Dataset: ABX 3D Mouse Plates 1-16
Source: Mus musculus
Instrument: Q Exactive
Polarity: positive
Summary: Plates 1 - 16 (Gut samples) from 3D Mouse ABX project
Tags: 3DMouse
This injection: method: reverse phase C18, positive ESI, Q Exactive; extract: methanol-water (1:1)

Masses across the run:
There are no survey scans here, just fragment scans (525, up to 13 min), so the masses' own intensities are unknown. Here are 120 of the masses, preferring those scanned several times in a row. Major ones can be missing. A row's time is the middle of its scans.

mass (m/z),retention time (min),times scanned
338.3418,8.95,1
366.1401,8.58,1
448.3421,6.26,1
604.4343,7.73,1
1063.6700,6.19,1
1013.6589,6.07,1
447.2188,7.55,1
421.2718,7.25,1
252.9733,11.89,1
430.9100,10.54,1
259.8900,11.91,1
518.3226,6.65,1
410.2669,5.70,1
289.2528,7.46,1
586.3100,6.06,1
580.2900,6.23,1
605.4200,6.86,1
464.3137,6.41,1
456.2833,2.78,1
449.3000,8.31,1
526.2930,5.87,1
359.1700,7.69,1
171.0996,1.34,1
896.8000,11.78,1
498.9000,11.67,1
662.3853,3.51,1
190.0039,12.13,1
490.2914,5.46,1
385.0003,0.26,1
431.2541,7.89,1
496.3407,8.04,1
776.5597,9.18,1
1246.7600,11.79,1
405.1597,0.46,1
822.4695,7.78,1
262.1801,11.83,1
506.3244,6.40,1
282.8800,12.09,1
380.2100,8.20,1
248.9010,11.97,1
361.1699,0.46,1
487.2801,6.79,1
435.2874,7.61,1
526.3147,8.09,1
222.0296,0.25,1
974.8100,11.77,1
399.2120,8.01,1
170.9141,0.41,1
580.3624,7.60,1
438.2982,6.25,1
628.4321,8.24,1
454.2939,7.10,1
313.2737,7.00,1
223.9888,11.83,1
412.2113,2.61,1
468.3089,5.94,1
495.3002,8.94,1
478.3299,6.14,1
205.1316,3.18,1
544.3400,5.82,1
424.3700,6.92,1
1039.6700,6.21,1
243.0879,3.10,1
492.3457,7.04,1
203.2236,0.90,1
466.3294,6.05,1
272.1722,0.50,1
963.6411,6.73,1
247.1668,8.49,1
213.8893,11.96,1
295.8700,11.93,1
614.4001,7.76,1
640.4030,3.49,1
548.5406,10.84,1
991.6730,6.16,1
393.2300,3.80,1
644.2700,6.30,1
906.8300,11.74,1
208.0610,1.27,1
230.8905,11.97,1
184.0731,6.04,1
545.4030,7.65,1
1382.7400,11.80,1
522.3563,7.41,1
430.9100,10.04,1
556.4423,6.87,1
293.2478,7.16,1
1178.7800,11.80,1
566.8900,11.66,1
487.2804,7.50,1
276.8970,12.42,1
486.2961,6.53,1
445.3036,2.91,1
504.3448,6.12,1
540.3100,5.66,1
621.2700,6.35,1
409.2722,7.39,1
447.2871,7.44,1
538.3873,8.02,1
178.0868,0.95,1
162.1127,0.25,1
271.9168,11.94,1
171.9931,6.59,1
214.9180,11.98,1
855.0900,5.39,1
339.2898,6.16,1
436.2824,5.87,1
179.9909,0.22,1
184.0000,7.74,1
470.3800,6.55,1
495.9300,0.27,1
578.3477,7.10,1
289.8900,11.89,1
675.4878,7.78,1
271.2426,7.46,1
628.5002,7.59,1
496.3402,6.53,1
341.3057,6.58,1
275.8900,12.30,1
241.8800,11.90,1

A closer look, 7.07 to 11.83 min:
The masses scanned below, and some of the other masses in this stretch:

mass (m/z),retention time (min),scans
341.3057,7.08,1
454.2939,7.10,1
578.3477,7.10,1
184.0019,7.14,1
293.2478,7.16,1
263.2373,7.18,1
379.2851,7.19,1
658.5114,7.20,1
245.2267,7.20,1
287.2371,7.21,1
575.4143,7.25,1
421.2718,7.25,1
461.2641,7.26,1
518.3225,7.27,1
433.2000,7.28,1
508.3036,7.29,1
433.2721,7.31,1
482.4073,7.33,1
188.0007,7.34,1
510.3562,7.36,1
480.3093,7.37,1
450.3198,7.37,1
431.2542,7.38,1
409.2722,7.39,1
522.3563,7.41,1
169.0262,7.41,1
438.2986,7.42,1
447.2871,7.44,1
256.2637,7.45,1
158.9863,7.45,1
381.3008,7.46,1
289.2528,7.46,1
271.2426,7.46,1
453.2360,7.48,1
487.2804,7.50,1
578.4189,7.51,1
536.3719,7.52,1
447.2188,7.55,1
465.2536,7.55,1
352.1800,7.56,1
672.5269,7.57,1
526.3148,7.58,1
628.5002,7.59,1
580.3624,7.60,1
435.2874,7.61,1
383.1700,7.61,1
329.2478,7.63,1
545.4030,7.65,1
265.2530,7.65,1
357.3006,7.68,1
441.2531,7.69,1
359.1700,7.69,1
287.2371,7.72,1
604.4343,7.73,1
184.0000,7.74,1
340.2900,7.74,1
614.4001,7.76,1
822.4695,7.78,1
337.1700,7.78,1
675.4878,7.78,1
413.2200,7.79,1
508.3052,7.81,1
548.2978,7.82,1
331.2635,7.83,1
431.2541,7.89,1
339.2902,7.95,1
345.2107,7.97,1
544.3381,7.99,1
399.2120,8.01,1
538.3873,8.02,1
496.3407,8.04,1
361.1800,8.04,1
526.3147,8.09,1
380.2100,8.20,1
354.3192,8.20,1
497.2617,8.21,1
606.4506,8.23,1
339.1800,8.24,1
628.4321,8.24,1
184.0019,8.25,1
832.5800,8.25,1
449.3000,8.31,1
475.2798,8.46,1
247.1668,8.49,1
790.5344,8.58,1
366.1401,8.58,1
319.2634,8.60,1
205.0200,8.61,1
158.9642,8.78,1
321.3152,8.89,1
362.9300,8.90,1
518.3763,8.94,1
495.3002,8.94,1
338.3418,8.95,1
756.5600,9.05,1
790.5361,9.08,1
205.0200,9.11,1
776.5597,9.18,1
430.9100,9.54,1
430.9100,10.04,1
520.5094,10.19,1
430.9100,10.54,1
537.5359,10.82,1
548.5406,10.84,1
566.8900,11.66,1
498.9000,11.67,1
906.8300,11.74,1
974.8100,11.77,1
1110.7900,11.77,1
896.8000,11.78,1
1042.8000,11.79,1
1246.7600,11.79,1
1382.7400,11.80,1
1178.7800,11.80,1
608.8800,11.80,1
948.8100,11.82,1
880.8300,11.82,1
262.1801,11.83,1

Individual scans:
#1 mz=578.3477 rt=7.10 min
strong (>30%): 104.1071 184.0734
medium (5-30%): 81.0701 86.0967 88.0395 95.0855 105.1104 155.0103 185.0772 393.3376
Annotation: Likely the lipid LPS 22:2 (C28H52NO9P, [M+H]+).
Peak formulas, by exact mass:
  81.0701 = C6H9+
  86.0967 = C5H12N+
  88.0395 = C3H6NO2+
  95.0855 = C7H11+
  104.1071 = C5H14NO+
  155.0103 = C3H8O5P+
  184.0734 = C5H15NO4P+
  393.3376 = C25H45O3+

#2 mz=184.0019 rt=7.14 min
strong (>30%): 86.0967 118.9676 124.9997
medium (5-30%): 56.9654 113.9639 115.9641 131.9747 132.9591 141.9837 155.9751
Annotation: Reads as inorganic or metal-containing ion.

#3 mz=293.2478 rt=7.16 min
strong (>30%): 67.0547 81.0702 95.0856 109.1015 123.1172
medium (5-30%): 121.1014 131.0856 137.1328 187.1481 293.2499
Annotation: Tentatively the lipid FA 18:3 methyl ester (C19H32O2, [M+H]+).
Peak formulas, by exact mass:
  67.0547 = C5H7+
  81.0702 = C6H9+
  95.0856 = C7H11+
  109.1015 = C8H13+
  121.1014 = C9H13+
  123.1172 = C9H15+
  131.0856 = C10H11+
  137.1328 = C10H17+
  293.2499 = C19H33O2+ (precursor)

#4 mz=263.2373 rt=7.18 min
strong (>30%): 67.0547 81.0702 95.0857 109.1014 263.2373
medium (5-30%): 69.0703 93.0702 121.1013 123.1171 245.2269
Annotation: Ion formula C18H31O+; adduct and structure open. Likely class: Fatty Acyls.
Peak formulas, by exact mass:
  67.0547 = C5H7+
  69.0703 = C5H9+
  81.0702 = C6H9+
  93.0702 = C7H9+
  95.0857 = C7H11+
  109.1014 = C8H13+
  121.1013 = C9H13+
  123.1171 = C9H15+
  245.2269 = C18H29+ (loss of H2O)
  263.2373 = C18H31O+ (precursor)

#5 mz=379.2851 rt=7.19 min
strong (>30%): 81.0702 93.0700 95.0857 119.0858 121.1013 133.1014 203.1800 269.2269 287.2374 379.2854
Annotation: Likely formula C23H38O4 ([M+H]+, ion C23H39O4+). Likely class: Glycerolipids.
Peak formulas, by exact mass:
  81.0702 = C6H9+
  93.0700 = C7H9+
  95.0857 = C7H11+
  119.0858 = C9H11+
  121.1013 = C9H13+
  133.1014 = C10H13+
  203.1800 = C15H23+
  269.2269 = C20H29+
  287.2374 = C20H31O+ (loss of C3H8O3)
  379.2854 = C23H39O4+ (precursor)

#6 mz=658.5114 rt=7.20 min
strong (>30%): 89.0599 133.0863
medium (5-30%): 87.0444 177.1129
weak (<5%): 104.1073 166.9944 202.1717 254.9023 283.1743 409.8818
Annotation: Likely formula C33H68O11 ([M+NH4]+, ion C33H72NO11+). Likely class: Organooxygen compounds.
Ranked candidates for C33H68O11 [M+NH4]+:
  C13-Alcohol-10-ethoxylate, CCCCCCCCCCCCCOCCOCCOCCOCCOCCOCCOCCOCCOCCOCCO: 0.23
  CCCCCCCCCCCC(C)OCCOCCOCCOCCOCCOCCOCCOCCOCCOCCO: 0.20
  CC(C)CCCCCCCCCCOCCOCCOCCOCCOCCOCCOCCOCCOCCOCCO: 0.05
  not listed: 0.52
Peak formulas, by exact mass:
  87.0444 = C4H7O2+
  89.0599 = C4H9O2+
  133.0863 = C6H13O3+
  177.1129 = C8H17O4+

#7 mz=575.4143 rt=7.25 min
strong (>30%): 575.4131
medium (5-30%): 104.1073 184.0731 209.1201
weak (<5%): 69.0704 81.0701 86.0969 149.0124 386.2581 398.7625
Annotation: By mass alone: 104.1073 C5H14NO+, 86.0969 C5H12N+, 81.0701 C6H9+, 69.0704 C5H9+. Commonly read as 104.1073 (choline), though other structures fit.

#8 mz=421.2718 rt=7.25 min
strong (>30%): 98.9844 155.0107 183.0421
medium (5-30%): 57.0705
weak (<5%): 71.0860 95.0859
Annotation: Tentative composition C21H42O6P+.
Peak formulas, by exact mass:
  57.0705 = C4H9+
  98.9844 = H4O4P+
  155.0107 = C3H8O5P+
  183.0421 = C5H12O5P+

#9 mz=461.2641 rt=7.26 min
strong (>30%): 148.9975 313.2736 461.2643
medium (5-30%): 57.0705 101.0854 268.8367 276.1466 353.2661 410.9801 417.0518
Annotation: [M+Na]+ of C21H43O7P; a weak lead is CCCCCCCCCCCCCCCC(=O)OCC(O)COP(=O)(O)OCC or something close to it. Likely class: Glycerophospholipids.
Peak formulas, by exact mass:
  57.0705 = C4H9+
  148.9975 = C2H7NaO4P+
  313.2736 = C19H37O3+
  353.2661 = C19H38NaO4+
  461.2643 = C21H43NaO7P+ (precursor)

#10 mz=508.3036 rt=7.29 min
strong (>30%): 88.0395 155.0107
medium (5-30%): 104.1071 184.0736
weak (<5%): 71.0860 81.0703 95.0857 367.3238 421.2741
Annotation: Tentative composition C24H47NO8P+. Likely class: Glycerophospholipids.
Peak formulas, by exact mass:
  88.0395 = C3H6NO2+
  104.1071 = C5H14NO+
  155.0107 = C3H8O5P+
  184.0736 = C5H15NO4P+

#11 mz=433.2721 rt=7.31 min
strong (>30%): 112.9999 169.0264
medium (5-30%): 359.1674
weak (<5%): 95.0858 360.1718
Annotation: Formula candidates: C22H42O6P+ 0.49.

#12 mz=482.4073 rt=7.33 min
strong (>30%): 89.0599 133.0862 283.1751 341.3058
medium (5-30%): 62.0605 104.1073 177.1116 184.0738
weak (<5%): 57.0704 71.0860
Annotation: Tentative composition C25H56NO7+.
Peak formulas, by exact mass:
  57.0704 = C4H9+
  71.0860 = C5H11+
  283.1751 = C12H27O7+

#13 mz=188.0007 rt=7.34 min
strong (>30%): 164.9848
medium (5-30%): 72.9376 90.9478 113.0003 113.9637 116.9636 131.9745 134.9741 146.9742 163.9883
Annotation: Reads as inorganic or metal-containing ion.

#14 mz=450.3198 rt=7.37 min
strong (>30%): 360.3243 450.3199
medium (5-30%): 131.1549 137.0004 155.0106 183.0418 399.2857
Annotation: Tentative composition C24H45NNaO5+. This scan alone may not settle the call.
Peak formulas, by exact mass:
  360.3243 = C22H43NNaO+ (loss of C2H2O4)
  450.3199 = C24H45NNaO5+ (precursor)

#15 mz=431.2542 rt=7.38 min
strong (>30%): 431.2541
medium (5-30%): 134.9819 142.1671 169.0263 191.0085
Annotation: Tentative composition C24H35N2O5+. This scan alone may not settle the call.

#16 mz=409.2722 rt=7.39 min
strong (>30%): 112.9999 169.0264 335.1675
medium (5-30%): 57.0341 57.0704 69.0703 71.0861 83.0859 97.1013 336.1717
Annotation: Likely formula C20H41O6P ([M+H]+, ion C20H42O6P+). This scan alone may not settle the call.
Ranked candidates for C20H41O6P [M+H]+:
  CCCCCCCCCCCCCCCC1OCC(COP(=O)(O)OC)O1 (in silico): 0.15
  not listed: 0.85
Peak formulas, by exact mass:
  57.0341 = C3H5O+
  57.0704 = C4H9+
  69.0703 = C5H9+
  71.0861 = C5H11+
  83.0859 = C6H11+
  97.1013 = C7H13+
  112.9999 = CH6O4P+
  169.0264 = C4H10O5P+

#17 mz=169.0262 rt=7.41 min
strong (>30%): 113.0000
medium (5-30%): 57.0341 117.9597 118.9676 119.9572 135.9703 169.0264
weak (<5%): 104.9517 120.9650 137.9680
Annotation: Likely formula C4H9O5P ([M+H]+, ion C4H10O5P+). Likely class: Organic phosphoric acids and derivatives. This scan alone may not settle the call.
Ranked candidates for C4H9O5P [M+H]+:
  methyl oxiran-2-ylmethyl hydrogen phosphate, COP(=O)(O)OCC1CO1: 0.12
  COP1(=O)OCC(O)CO1: 0.03
  not listed: 0.85
Peak formulas, by exact mass:
  57.0341 = C3H5O+
  113.0000 = CH6O4P+ (loss of C3H4O)
  169.0264 = C4H10O5P+ (precursor)

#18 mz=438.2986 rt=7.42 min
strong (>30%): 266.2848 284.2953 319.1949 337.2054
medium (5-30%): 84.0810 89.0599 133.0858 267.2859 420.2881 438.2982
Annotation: Likely the lipid LPE O-16:1 (C21H44NO6P, [M+H]+).
Peak formulas, by exact mass:
  84.0810 = C5H10N+
  266.2848 = C18H36N+
  284.2953 = C18H38NO+
  420.2881 = C21H43NO5P+ (loss of H2O)
  438.2982 = C21H45NO6P+ (precursor)

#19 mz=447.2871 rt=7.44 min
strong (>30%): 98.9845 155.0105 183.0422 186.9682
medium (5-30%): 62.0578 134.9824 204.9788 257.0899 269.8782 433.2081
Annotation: Tentative composition C23H44O6P+. This ion alone may not settle the call.
Peak formulas, by exact mass:
  98.9845 = H4O4P+
  155.0105 = C3H8O5P+
  183.0422 = C5H12O5P+

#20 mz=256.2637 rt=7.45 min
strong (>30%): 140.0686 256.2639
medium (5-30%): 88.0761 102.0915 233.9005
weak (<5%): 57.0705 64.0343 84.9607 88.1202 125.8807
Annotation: Likely formula C16H33NO ([M+H]+, ion C16H34NO+).

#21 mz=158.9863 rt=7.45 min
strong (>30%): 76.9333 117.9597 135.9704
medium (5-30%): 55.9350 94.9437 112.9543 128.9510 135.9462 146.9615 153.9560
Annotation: Reads as inorganic or metal-containing ion. This scan alone may not settle the call.

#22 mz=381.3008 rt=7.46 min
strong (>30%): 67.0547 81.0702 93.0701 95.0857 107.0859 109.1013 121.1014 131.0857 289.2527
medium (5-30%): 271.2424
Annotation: Likely formula C23H40O4 ([M+H]+, ion C23H41O4+). Likely class: Glycerolipids.
Peak formulas, by exact mass:
  67.0547 = C5H7+
  81.0702 = C6H9+
  93.0701 = C7H9+
  95.0857 = C7H11+
  107.0859 = C8H11+
  109.1013 = C8H13+
  121.1014 = C9H13+
  131.0857 = C10H11+
  271.2424 = C20H31+
  289.2527 = C20H33O+ (loss of C3H8O3)

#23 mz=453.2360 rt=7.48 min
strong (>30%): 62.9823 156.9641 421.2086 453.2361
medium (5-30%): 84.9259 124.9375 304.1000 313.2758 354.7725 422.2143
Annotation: Tentative composition C24H34N2NaO5+. This ion alone may not settle the call.

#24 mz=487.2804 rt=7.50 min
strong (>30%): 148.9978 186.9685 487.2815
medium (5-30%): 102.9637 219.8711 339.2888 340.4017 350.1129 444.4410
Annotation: Tentative composition C23H45NaO7P+. This scan alone may not settle the call.

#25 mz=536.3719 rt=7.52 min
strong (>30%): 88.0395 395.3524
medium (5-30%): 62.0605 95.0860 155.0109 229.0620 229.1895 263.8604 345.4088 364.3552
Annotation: [M+H]+ of LPE 22:1, C27H54NO7P (rule-based lipid annotation).
Peak formulas, by exact mass:
  62.0605 = C2H8NO+
  88.0395 = C3H6NO2+
  95.0860 = C7H11+
  155.0109 = C3H8O5P+
  229.0620 = C10H14O4P+
  395.3524 = C25H47O3+

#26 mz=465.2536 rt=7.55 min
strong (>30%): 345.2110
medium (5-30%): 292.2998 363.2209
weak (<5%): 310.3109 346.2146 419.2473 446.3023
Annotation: Formula candidates: C23H37N4O4S+ 0.34.

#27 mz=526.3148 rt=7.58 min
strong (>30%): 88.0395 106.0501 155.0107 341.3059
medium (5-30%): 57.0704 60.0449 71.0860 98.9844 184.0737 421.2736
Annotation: [M+H]+ of C24H48NO9P. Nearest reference: LPS 18:0; the fit is partial. (lysophosphatidylserine).
Peak formulas, by exact mass:
  98.9844 = H4O4P+
  106.0501 = C3H8NO3+
  155.0107 = C3H8O5P+
  184.0737 = C5H15NO4P+
  341.3059 = C21H41O3+
  421.2736 = C21H42O6P+

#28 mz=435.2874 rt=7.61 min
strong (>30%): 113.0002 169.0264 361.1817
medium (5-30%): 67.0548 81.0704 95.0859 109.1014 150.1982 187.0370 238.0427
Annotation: Likely formula C22H43O6P ([M+H]+, ion C22H44O6P+).
Ranked candidates for C22H43O6P [M+H]+:
  CCCCCCCCC=CCCCCCCC=COCC(O)COP(=O)(O)OC (in silico): 0.15
  not listed: 0.85
Peak formulas, by exact mass:
  67.0548 = C5H7+
  81.0704 = C6H9+
  95.0859 = C7H11+
  109.1014 = C8H13+
  113.0002 = CH6O4P+
  169.0264 = C4H10O5P+
  187.0370 = C4H12O6P+

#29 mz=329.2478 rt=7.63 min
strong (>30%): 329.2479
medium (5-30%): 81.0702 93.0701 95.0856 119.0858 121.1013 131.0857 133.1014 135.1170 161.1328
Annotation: Ion formula C22H33O2+; adduct and structure open. Likely class: Fatty Acyls.
Peak formulas, by exact mass:
  81.0702 = C6H9+
  93.0701 = C7H9+
  95.0856 = C7H11+
  119.0858 = C9H11+
  121.1013 = C9H13+
  131.0857 = C10H11+
  133.1014 = C10H13+
  135.1170 = C10H15+
  161.1328 = C12H17+
  329.2479 = C22H33O2+ (precursor)

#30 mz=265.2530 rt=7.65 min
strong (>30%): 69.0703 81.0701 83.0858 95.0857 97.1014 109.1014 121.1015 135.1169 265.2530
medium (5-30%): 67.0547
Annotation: Ion formula C18H33O+; adduct and structure open. Likely class: Fatty Acyls.
Peak formulas, by exact mass:
  67.0547 = C5H7+
  69.0703 = C5H9+
  81.0701 = C6H9+
  83.0858 = C6H11+
  95.0857 = C7H11+
  97.1014 = C7H13+
  109.1014 = C8H13+
  121.1015 = C9H13+
  135.1169 = C10H15+
  265.2530 = C18H33O+ (precursor)

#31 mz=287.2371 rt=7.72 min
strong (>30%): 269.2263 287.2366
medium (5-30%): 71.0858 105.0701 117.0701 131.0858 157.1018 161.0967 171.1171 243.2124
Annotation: Ion formula C20H31O+; adduct and structure open.
Peak formulas, by exact mass:
  71.0858 = C5H11+
  105.0701 = C8H9+
  117.0701 = C9H9+
  131.0858 = C10H11+
  157.1018 = C12H13+
  161.0967 = C11H13O+
  171.1171 = C13H15+
  269.2263 = C20H29+ (loss of H2O)
  287.2366 = C20H31O+ (precursor)

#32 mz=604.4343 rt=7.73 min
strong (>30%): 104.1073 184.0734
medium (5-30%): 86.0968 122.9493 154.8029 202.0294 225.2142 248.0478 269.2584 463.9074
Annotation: Lipid: LPC 24:2 (C32H62NO7P, [M+H]+). Double-bond position and branching are not determined.
Peak formulas, by exact mass:
  86.0968 = C5H12N+
  104.1073 = C5H14NO+
  184.0734 = C5H15NO4P+

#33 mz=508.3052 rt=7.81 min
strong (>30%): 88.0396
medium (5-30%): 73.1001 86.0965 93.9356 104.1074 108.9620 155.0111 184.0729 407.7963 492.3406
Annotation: Tentative composition C24H47NO8P+. Likely class: Glycerophospholipids.
Peak formulas, by exact mass:
  86.0965 = C5H12N+
  88.0396 = C3H6NO2+
  104.1074 = C5H14NO+
  155.0111 = C3H8O5P+
  184.0729 = C5H15NO4P+

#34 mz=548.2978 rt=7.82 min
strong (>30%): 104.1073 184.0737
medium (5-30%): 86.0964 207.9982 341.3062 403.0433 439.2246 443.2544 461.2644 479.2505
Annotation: Tentative composition C24H48NNaO9P+. Likely class: Glycerophospholipids. This scan alone may not settle the call.
Peak formulas, by exact mass:
  86.0964 = C5H12N+
  104.1073 = C5H14NO+
  207.9982 = C3H8NNaO6P+
  341.3062 = C21H41O3+
  443.2544 = C21H41NaO6P+
  461.2644 = C21H43NaO7P+ (loss of C3H5NO2)

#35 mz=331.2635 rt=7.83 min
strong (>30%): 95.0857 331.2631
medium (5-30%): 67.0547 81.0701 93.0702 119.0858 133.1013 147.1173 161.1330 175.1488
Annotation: Ion formula C22H35O2+; adduct and structure open. Likely class: Fatty Acyls.
Peak formulas, by exact mass:
  67.0547 = C5H7+
  81.0701 = C6H9+
  93.0702 = C7H9+
  95.0857 = C7H11+
  119.0858 = C9H11+
  133.1013 = C10H13+
  147.1173 = C11H15+
  161.1330 = C12H17+
  175.1488 = C13H19+
  331.2631 = C22H35O2+ (precursor)

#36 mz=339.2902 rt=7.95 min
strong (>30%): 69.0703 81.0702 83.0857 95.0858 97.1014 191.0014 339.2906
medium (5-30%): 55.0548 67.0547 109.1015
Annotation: Ion formula C21H39O3+; adduct and structure open. Likely class: Glycerolipids.
Peak formulas, by exact mass:
  55.0548 = C4H7+
  67.0547 = C5H7+
  69.0703 = C5H9+
  81.0702 = C6H9+
  83.0857 = C6H11+
  95.0858 = C7H11+
  97.1014 = C7H13+
  109.1015 = C8H13+
  339.2906 = C21H39O3+ (precursor)

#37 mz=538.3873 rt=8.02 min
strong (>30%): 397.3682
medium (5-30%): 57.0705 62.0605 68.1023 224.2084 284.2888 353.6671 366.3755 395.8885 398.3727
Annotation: LPE 22:0, C27H56NO7P, [M+H]+; lysophosphatidylethanolamine by its class-specific fragments.
Peak formulas, by exact mass:
  57.0705 = C4H9+
  62.0605 = C2H8NO+
  397.3682 = C25H49O3+

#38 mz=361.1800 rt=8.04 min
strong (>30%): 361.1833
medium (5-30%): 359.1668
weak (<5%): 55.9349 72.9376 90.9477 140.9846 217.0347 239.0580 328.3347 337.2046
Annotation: Probably not a sample metabolite as such: iron adduct ion, FeC18H31N3O+. This scan alone may not settle the call.

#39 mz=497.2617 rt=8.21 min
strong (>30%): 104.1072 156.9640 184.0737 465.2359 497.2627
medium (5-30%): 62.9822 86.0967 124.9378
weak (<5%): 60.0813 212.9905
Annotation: Neutral losses: CH4O to 465.2359. By mass alone: 104.1072 C5H14NO+, 86.0967 C5H12N+, 60.0813 C3H10N+. Commonly read as 104.1072 (choline), though other structures fit.

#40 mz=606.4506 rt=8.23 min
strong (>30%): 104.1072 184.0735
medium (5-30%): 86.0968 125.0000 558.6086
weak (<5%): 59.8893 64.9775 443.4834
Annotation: Fragments are those of a lysophosphatidylcholine. Mass fits LPC 24:1, C32H64NO7P, as [M+H]+.
Peak formulas, by exact mass:
  86.0968 = C5H12N+
  104.1072 = C5H14NO+
  125.0000 = C2H6O4P+
  184.0735 = C5H15NO4P+

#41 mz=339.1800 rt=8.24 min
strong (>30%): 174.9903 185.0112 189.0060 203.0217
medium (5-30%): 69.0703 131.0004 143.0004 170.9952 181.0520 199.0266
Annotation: Reads as metal adduct ion.

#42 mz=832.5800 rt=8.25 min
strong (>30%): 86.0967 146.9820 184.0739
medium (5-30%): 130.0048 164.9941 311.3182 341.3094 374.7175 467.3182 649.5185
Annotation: Tentatively the lipid PC 38:4 (C46H84NO8P, [M+Na]+). This ion alone may not settle the call.
Peak formulas, by exact mass:
  86.0967 = C5H12N+
  146.9820 = C2H5NaO4P+
  341.3094 = C24H39N+•

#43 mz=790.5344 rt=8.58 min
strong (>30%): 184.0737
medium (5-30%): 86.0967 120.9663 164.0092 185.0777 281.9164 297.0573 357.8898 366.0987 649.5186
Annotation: Tentative composition C43H78NNaO8P+.
Peak formulas, by exact mass:
  86.0967 = C5H12N+
  164.0092 = C2H8NNaO4P+

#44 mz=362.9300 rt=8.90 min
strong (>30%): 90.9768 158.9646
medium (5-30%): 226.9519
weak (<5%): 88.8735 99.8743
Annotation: Reads as salt cluster ion.

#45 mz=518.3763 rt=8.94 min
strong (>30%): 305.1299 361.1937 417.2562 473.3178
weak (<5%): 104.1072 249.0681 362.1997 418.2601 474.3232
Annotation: Formula candidates: C31H53NO3P+ 0.21. Neutral losses: C2H7N to 473.3178.

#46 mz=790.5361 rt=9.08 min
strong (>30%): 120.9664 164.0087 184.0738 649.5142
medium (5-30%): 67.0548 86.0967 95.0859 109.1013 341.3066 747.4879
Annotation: Tentative composition C43H78NNaO8P+. Likely class: Glycerophospholipids.
Peak formulas, by exact mass:
  67.0548 = C5H7+
  86.0967 = C5H12N+
  95.0859 = C7H11+
  109.1013 = C8H13+
  164.0087 = C2H8NNaO4P+
  341.3066 = C21H41O3+

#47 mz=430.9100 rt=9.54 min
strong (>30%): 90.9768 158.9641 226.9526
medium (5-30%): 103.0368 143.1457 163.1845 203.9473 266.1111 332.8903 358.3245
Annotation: Reads as salt cluster ion.

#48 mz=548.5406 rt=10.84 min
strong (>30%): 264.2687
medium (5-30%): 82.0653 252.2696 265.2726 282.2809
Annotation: Cer 18:1;O2/18:0, C36H71NO3, [M+H-H2O]+; ceramide by its class-specific fragments.
Peak formulas, by exact mass:
  82.0653 = C5H8N+
  252.2696 = C17H34N+
  264.2687 = C18H34N+

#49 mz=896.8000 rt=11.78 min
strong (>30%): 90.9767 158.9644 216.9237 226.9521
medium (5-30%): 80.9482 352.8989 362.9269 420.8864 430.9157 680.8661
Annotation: Probably not a sample metabolite as such: salt cluster ion, C12H12O24ClNa14+.

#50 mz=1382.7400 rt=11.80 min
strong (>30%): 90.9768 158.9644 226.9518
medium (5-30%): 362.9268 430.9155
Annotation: Reads as salt cluster ion.

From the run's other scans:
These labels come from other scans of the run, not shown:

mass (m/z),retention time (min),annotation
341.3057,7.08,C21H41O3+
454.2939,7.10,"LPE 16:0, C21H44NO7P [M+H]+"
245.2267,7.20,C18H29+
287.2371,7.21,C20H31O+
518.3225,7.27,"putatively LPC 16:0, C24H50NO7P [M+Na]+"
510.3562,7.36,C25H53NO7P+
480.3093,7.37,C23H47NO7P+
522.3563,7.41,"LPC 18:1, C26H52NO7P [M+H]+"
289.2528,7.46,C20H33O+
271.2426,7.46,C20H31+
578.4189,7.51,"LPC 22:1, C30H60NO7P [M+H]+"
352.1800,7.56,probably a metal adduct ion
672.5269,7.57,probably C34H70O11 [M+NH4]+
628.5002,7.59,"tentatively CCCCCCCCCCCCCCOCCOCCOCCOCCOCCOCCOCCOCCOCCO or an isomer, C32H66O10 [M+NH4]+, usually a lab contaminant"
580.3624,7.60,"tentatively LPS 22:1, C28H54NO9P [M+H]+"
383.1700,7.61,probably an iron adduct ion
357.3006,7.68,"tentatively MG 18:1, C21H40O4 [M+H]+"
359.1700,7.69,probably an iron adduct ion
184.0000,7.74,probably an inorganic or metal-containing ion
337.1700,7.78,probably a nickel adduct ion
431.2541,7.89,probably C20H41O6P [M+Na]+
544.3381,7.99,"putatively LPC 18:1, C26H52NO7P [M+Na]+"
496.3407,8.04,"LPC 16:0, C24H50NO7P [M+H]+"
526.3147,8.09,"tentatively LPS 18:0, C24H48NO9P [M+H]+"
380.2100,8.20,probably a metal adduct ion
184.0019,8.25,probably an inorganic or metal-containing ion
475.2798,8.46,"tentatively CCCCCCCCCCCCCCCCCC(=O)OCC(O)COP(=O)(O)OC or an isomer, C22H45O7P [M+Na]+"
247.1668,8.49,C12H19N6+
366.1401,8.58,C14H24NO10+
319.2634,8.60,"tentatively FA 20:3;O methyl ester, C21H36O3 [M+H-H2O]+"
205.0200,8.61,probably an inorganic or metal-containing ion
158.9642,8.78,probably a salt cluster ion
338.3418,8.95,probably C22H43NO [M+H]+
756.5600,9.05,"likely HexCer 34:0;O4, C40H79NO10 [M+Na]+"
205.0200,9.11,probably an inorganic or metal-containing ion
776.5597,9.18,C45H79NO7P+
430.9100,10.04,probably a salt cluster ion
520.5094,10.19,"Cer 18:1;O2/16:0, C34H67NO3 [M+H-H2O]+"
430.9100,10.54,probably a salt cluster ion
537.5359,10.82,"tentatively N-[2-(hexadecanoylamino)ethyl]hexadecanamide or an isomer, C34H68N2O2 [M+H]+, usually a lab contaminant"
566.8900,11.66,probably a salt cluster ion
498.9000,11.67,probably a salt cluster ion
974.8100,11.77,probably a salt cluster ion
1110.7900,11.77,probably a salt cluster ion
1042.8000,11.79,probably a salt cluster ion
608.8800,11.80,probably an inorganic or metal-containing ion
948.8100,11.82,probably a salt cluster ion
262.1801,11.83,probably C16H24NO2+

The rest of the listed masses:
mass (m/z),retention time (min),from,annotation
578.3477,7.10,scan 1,"likely LPS 22:2, C28H52NO9P [M+H]+"
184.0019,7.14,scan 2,probably an inorganic or metal-containing ion
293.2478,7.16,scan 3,"tentatively FA 18:3 methyl ester, C19H32O2 [M+H]+"
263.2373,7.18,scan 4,C18H31O+
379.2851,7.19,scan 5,probably C23H38O4 [M+H]+
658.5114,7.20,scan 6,probably C33H68O11 [M+NH4]+
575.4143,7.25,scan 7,unlabelled
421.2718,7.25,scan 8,tentatively C21H42O6P+
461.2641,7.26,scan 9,"tentatively CCCCCCCCCCCCCCCC(=O)OCC(O)COP(=O)(O)OCC or an isomer, C21H43O7P [M+Na]+"
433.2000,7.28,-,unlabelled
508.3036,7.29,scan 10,tentatively C24H47NO8P+
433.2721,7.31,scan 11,unlabelled
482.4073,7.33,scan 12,tentatively C25H56NO7+
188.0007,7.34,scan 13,probably an inorganic or metal-containing ion
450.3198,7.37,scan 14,tentatively C24H45NNaO5+
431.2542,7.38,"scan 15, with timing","tentatively C24H35N2O5+, though it may just be [M+Na]+ of the molecule that gives 409.2722 (C20H41O6P)"
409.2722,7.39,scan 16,probably C20H41O6P [M+H]+
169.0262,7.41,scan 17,probably C4H9O5P [M+H]+
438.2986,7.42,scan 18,"likely LPE O-16:1, C21H44NO6P [M+H]+"
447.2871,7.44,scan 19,tentatively C23H44O6P+
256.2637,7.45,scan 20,probably C16H33NO [M+H]+
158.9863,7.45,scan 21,probably an inorganic or metal-containing ion
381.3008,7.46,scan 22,probably C23H40O4 [M+H]+
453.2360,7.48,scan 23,tentatively C24H34N2NaO5+
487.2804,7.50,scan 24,tentatively C23H45NaO7P+
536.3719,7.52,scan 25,"LPE 22:1, C27H54NO7P [M+H]+"
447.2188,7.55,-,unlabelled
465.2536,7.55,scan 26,unlabelled
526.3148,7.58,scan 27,"tentatively LPS 18:0 or an isomer, C24H48NO9P [M+H]+"
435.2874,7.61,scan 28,probably C22H43O6P [M+H]+
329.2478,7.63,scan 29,C22H33O2+
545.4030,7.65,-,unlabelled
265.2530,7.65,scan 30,C18H33O+
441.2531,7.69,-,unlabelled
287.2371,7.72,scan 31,C20H31O+
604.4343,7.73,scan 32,"LPC 24:2, C32H62NO7P [M+H]+"
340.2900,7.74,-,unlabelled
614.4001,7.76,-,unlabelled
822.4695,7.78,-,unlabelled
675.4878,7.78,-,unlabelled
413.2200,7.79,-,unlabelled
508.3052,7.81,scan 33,tentatively C24H47NO8P+
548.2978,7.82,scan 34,tentatively C24H48NNaO9P+
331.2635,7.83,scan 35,C22H35O2+
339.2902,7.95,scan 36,C21H39O3+
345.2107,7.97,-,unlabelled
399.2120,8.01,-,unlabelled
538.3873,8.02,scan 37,"LPE 22:0, C27H56NO7P [M+H]+"
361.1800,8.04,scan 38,probably an iron adduct ion
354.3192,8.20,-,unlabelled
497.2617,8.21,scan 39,unlabelled
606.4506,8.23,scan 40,"LPC 24:1, C32H64NO7P [M+H]+"
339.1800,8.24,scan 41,probably a metal adduct ion
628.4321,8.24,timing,probably [M+Na]+ of the molecule that gives 606.4506 (LPC 24:1)
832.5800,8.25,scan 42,"tentatively PC 38:4, C46H84NO8P [M+Na]+"
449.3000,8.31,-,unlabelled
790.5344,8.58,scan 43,tentatively C43H78NNaO8P+
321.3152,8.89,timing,probably [M+H-NH3]+ of the molecule that gives 338.3418 (C22H43NO)
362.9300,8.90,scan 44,probably a salt cluster ion
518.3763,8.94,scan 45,unlabelled
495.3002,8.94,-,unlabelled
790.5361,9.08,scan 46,tentatively C43H78NNaO8P+
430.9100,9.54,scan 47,probably a salt cluster ion
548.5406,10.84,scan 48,"Cer 18:1;O2/18:0, C36H71NO3 [M+H-H2O]+"
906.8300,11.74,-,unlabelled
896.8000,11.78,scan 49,probably a salt cluster ion
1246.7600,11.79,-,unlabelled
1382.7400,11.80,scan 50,probably a salt cluster ion
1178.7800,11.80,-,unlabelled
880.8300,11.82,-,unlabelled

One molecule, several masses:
- At 8.23 min, 2 masses probably come from one molecule, LPC 24:1 (C32H64NO7P): 606.4506 [M+H]+ and 628.4321 [M+Na]+.
- At 8.95 min, 2 masses probably come from one molecule, C22H43NO: 338.3418 [M+H]+ and 321.3152 [M+H-NH3]+.